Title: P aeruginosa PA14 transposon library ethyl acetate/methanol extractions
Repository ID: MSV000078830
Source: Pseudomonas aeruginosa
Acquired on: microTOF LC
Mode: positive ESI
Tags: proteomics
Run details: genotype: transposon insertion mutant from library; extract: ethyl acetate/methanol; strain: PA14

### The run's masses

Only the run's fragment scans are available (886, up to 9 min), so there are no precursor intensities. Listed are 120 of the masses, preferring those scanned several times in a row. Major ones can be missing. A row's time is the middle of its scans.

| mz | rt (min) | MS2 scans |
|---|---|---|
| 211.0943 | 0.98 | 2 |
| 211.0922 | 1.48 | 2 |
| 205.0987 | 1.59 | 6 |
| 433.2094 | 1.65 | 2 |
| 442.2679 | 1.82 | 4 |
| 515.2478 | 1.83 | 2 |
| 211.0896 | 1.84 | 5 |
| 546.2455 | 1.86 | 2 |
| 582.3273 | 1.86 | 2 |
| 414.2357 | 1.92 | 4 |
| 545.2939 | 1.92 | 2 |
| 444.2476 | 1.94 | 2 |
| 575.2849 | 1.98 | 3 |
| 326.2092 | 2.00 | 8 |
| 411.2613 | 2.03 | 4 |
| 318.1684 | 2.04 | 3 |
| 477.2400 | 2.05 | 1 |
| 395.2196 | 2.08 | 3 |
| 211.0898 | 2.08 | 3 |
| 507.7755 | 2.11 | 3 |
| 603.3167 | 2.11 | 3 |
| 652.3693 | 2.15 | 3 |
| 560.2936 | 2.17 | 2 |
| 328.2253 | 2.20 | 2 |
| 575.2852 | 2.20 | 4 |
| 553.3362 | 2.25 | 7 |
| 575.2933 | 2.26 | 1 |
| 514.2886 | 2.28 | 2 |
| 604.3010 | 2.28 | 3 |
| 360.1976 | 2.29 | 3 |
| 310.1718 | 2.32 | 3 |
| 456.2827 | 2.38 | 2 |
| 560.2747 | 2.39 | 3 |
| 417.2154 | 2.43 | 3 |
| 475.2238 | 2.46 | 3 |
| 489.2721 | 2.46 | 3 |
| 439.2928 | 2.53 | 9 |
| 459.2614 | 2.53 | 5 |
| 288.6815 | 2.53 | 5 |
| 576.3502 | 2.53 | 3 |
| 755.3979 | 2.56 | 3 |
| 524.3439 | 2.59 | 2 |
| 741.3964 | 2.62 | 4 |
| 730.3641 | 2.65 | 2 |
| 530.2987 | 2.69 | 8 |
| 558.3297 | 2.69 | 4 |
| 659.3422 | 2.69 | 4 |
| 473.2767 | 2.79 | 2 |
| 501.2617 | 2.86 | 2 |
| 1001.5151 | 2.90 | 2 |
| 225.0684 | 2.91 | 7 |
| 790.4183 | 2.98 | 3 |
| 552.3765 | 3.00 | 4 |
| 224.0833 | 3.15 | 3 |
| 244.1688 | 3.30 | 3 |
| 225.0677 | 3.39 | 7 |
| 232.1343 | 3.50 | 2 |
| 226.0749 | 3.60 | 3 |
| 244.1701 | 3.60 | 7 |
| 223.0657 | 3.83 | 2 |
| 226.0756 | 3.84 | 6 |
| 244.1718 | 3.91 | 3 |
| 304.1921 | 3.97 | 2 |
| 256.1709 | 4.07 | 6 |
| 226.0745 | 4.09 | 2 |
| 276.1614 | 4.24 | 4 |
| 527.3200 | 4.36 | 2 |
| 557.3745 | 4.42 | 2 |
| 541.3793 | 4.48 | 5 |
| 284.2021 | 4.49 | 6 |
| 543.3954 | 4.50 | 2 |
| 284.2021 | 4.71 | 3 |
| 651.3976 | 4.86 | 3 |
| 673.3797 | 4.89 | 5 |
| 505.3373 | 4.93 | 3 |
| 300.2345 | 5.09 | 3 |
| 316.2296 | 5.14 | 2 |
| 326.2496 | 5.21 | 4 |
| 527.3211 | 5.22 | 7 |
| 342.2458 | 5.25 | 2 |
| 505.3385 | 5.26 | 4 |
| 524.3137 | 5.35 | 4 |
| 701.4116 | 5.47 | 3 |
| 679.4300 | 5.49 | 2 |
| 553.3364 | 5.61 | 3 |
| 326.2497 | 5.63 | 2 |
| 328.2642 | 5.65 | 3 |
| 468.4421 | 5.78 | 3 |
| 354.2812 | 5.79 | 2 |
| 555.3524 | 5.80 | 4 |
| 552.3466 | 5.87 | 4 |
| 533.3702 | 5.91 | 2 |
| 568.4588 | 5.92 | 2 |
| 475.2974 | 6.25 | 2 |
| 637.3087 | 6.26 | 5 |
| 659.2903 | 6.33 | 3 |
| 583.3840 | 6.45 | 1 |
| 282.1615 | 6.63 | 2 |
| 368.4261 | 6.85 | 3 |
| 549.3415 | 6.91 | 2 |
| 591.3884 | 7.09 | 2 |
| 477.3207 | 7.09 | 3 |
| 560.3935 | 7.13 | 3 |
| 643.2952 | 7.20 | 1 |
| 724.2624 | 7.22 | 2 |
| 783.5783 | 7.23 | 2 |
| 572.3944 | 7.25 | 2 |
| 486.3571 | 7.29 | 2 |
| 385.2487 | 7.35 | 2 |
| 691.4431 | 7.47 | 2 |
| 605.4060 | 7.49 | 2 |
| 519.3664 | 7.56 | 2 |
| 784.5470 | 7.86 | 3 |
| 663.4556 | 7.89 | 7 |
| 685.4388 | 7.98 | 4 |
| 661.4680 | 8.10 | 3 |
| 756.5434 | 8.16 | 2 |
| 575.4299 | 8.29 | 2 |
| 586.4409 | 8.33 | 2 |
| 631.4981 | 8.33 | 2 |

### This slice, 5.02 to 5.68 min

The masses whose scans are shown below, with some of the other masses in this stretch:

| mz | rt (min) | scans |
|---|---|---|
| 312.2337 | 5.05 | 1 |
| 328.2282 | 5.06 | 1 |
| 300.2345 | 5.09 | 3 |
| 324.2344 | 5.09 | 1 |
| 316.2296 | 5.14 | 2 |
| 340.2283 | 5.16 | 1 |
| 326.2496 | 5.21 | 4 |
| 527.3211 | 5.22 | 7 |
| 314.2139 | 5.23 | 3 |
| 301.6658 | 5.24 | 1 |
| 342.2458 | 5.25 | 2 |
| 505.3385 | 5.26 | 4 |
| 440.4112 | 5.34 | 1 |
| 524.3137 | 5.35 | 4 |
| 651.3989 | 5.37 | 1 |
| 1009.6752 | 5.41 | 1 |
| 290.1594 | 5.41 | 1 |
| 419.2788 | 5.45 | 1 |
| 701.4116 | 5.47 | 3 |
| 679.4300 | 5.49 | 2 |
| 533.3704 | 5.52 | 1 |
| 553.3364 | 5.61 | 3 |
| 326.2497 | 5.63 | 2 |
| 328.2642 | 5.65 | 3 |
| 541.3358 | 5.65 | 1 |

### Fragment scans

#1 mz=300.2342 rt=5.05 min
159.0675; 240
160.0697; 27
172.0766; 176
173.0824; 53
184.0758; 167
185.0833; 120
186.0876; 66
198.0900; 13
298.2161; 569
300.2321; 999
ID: Ion formula C20H30NO+; adduct and structure open.

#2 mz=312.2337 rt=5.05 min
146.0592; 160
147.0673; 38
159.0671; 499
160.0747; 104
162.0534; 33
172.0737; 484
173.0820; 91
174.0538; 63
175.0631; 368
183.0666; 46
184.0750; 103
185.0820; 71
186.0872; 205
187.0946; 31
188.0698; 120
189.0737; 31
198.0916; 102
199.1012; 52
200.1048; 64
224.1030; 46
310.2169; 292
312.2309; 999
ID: Ion C21H30NO+, likely [M+H]+ of C21H29NO; structure open. A better scan would help confirm this.
Peak formulas, by exact mass:
312.2309 C21H30NO+ precursor
200.1048 C13H14NO+
198.0916 C13H12NO+
184.0750 C12H10NO+
172.0737 C11H10NO+
160.0747 C10H10NO+
146.0592 C9H8NO+
Possible structures for C21H29NO [M+H]+ (probability):
2-(3'-(2'-hexylcyclopropyl)propyl)-4-hydroxyquinoline, CCCCCCC1CC1CCCc1cc(=O)c2ccccc2[nH]1 0.07
CCCCCCCCCC=CCc1cc(=O)c2ccccc2[nH]1 (in silico) 0.06
none of these 0.87

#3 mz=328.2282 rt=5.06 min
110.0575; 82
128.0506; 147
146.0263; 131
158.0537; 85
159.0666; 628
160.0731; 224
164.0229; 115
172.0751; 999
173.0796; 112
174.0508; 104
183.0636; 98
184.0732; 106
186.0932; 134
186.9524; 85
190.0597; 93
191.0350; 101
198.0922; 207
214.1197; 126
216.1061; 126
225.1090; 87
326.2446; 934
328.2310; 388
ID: Ion formula probably C21H30NO2+. Class: Quinolines and derivatives.
Peak formulas, by exact mass:
328.2310 C21H30NO2+ precursor
198.0922 C13H12NO+
186.0932 C12H12NO+
172.0751 C11H10NO+
128.0506 C9H6N+

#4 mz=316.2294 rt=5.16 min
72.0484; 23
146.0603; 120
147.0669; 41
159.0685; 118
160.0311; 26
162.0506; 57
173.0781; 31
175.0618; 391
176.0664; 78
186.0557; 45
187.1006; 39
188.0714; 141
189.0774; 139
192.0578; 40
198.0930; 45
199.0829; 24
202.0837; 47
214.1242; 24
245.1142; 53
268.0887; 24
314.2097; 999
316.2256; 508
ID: Ion formula probably C20H30NO2+.

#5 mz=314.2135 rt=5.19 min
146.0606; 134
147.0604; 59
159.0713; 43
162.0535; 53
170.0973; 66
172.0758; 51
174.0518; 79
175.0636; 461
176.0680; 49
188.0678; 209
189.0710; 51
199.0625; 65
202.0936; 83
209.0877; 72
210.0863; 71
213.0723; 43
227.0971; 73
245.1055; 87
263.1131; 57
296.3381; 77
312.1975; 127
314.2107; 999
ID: Ion formula probably C20H28NO2+.

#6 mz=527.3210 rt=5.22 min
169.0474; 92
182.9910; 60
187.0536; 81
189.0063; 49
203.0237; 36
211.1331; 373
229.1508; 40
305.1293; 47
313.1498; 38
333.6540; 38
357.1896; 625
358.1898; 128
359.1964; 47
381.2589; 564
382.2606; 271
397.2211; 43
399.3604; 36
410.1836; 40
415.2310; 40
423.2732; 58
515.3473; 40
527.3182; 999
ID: [M+Na]+ of C26H48O9; probably Rha-C10-C10, CCCCCCCC(CC(=O)O)OC(=O)CC(CCCCCCC)OC1OC(C)C(O)C(O)C1O or a near isomer.
Peak formulas, by exact mass:
527.3182 C26H48NaO9+ precursor
397.2211 C19H34NaO7+
381.2589 C20H38NaO5+
313.1498 C12H25O9+
211.1331 C12H19O3+
169.0474 C6H10NaO4+

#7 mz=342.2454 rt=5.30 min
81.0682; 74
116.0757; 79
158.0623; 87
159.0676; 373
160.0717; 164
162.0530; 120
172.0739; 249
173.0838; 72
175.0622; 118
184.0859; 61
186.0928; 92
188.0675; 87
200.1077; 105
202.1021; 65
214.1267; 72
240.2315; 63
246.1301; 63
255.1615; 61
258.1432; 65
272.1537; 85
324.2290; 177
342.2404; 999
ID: Ion formula probably C22H32NO2+.

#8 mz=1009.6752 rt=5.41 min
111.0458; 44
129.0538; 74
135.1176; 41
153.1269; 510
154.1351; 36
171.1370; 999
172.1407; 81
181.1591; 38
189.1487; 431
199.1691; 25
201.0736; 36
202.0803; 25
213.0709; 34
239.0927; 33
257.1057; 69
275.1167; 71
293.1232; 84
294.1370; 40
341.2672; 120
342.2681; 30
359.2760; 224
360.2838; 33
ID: [2M+H]+ of C26H48O9; a weak lead is Rha-C10-C10, CCCCCCCC(CC(=O)O)OC(=O)CC(CCCCCCC)OC1OC(C)C(O)C(O)C1O or something close to it. This ion alone may not settle the call.
Peak formulas, by exact mass:
341.2672 C20H37O4+
293.1232 C12H21O8+
189.1487 C10H21O3+
171.1370 C10H19O2+
153.1269 C10H17O+
135.1176 C10H15+
129.0538 C6H9O3+
111.0458 C6H7O2+

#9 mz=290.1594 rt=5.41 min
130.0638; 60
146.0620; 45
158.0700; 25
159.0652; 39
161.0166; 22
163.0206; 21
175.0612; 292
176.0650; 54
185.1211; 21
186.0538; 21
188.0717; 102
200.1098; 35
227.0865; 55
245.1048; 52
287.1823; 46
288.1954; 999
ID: Likely calcium adduct ion: CaC13H29NOCl+.

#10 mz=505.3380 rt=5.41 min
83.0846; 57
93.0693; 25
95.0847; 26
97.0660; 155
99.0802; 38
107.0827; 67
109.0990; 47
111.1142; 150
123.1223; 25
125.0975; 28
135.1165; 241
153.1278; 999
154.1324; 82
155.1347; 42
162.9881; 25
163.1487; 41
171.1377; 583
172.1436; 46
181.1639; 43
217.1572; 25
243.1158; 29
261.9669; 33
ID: Appears at about the same time as scan 6, and together they fit one molecule, C26H48O9, as [M+Na]+ there and [M+H]+ here. [M+H]+ of C26H48O9; probably Rha-C10-C10, CCCCCCCC(CC(=O)O)OC(=O)CC(CCCCCCC)OC1OC(C)C(O)C(O)C1O or a near isomer.
Peak formulas, by exact mass:
171.1377 C10H19O2+
163.1487 C12H19+
153.1278 C10H17O+
135.1165 C10H15+
97.0660 C6H9O+
83.0846 C6H11+

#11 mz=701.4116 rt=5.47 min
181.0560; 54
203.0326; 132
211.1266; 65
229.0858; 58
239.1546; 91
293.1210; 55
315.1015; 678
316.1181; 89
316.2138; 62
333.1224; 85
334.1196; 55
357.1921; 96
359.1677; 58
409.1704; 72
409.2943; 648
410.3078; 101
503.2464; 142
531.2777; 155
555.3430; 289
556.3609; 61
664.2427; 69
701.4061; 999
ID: [M+Na]+ of C34H62O13; a weak lead is CCCCCCCCCC(CC(=O)O)OC(=O)CC(CCCCCCC)OC1OC(C)C(O)C(O)C1OC1OC(C)C(O)C(O)C1O or something close to it. A better scan would help confirm this.
Peak formulas, by exact mass:
701.4061 C34H62NaO13+ precursor
555.3430 C26H51O12+
Possible structures for C34H62O13 [M+Na]+ (probability):
CCCCCCCCCC(CC(=O)O)OC(=O)CC(CCCCCCC)OC1OC(C)C(O)C(O)C1OC1OC(C)C(O)C(O)C1O 0.34
none of these 0.66

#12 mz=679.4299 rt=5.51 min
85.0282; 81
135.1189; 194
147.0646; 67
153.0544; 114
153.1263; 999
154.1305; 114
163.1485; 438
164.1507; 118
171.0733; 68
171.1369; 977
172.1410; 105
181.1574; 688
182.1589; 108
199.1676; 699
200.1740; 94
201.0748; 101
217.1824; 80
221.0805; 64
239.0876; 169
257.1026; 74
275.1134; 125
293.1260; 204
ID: Appears at about the same time as scan 11, and the two masses fit one molecule, C34H62O13, as [M+Na]+ there and [M+H]+ here. Going by this scan only: [M+H]+ of C34H62O13; a weak lead is CCCCCCCCCC(CC(=O)OC(CCCCCCC)CC(=O)O)OC1OC(C)C(O)C(O)C1OC1OC(C)C(O)C(O)C1O or something close to it.
Peak formulas, by exact mass:
293.1260 C12H21O8+
275.1134 C12H19O7+
257.1026 C12H17O6+
239.0876 C19H11+
221.0805 C12H13O4+
201.0748 C9H13O5+
199.1676 C12H23O2+
181.1574 C12H21O+
171.1369 C10H19O2+
163.1485 C12H19+
153.1263 C10H17O+
153.0544 C8H9O3+
147.0646 C6H11O4+
85.0282 C4H5O2+
Possible structures for C34H62O13 [M+H]+ (probability):
CCCCCCCCCC(CC(=O)OC(CCCCCCC)CC(=O)O)OC1OC(C)C(O)C(O)C1OC1OC(C)C(O)C(O)C1O 0.18
CCCCCCCCCC(CC(=O)O)OC(=O)CC(CCCCCCC)OC1OC(C)C(O)C(O)C1OC1OC(C)C(O)C(O)C1O 0.14
none of these 0.68

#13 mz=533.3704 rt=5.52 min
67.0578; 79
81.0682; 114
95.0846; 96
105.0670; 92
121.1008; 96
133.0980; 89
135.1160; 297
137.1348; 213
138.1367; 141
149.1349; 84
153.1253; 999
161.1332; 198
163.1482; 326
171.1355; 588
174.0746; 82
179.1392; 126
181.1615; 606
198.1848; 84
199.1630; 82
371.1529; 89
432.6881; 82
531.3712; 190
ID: Ion C28H53O9+, likely [M+H]+ of C28H52O9; structure open. Some main peaks are unassigned, so the spectrum may be mixed.

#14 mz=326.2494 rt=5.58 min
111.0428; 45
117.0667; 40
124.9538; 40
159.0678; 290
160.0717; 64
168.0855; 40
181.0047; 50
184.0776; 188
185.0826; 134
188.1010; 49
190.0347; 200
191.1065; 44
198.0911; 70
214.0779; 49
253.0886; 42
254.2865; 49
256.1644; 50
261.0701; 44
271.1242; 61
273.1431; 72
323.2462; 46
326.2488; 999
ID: Ion formula probably C22H32NO+. A better scan would help confirm this.

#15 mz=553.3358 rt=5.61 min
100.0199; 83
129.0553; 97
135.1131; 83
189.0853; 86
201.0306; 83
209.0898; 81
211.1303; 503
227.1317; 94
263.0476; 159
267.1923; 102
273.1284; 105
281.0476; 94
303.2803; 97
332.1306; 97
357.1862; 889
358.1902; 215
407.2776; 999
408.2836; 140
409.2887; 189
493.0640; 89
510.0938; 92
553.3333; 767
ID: Ion C28H50NaO9+, likely [M+Na]+ of C28H50O9; structure open. A better scan would help confirm this.
Peak formulas, by exact mass:
553.3333 C28H50NaO9+ precursor
409.2887 C22H42NaO5+
407.2776 C22H40NaO5+
357.1862 C16H30NaO7+
129.0553 C6H9O3+
Possible structures for C28H50O9 [M+Na]+ (probability):
CCCCCCC=CCC(CC(=O)OC(CCCCCCC)CC(=O)O)OC1OC(C)C(O)C(O)C1O 0.18
CCCCCCCC=CC(CC(=O)O)OC(=O)CC(CCCCCCC)OC1OC(C)C(O)C(O)C1O (in silico) 0.06
none of these 0.76

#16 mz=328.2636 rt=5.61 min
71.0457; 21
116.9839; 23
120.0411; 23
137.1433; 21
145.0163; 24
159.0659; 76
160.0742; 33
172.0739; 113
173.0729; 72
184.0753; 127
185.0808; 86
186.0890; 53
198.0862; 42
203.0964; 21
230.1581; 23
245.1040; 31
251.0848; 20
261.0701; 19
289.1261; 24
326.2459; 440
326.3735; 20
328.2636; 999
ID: Ion formula C22H34NO+; adduct and structure open.

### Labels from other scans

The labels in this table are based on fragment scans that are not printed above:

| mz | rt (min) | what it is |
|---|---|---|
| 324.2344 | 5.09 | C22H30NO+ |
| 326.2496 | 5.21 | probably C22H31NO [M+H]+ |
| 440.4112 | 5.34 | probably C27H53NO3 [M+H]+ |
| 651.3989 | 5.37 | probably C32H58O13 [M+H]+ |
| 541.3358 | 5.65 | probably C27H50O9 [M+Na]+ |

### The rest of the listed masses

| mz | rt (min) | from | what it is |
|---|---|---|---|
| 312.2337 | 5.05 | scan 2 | probably C21H29NO [M+H]+ |
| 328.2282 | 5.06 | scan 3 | tentatively C21H30NO2+ |
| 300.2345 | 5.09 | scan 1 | probably C20H30NO+ |
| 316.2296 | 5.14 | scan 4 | tentatively C20H30NO2+ |
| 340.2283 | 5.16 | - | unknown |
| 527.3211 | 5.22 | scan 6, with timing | probably [M+Na]+ of the molecule that gives 505.3385 (likely Rha-C10-C10 or an isomer) |
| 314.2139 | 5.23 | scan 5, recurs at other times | tentatively C20H28NO2+ (perhaps background, or a peak's tail) |
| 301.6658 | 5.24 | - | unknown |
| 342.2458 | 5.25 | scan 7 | tentatively C22H32NO2+ |
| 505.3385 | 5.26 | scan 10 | likely Rha-C10-C10 or an isomer, C26H48O9 [M+H]+ |
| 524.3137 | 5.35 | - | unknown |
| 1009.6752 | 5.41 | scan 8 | tentatively Rha-C10-C10 or an isomer, C26H48O9 [2M+H]+ |
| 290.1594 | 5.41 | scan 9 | probably a calcium adduct ion |
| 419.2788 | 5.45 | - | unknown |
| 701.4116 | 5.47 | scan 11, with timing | tentatively CCCCCCCCCC(CC(=O)O)OC(=O)CC(CCCCCCC)OC1OC(C)C(O)C(O)C1OC1OC(C)C(O)C(O)C1O or an isomer, C34H62O13 [M+Na]+, though it may just be [M+Na]+ of the molecule that gives 679.4300 (C34H62O13) |
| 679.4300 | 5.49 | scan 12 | tentatively CCCCCCCCCC(CC(=O)OC(CCCCCCC)CC(=O)O)OC1OC(C)C(O)C(O)C1OC1OC(C)C(O)C(O)C1O or an isomer, C34H62O13 [M+H]+ |
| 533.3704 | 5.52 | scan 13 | probably C28H52O9 [M+H]+ (the spectrum may be mixed) |
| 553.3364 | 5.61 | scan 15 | probably C28H50O9 [M+Na]+ |
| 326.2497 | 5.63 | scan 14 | tentatively C22H32NO+ |
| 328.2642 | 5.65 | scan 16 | probably C22H34NO+ |

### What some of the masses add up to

- At 5.26 min, 2 masses probably come from one molecule, likely Rha-C10-C10 or an isomer (C26H48O9): 505.3385 [M+H]+ and 527.3211 [M+Na]+.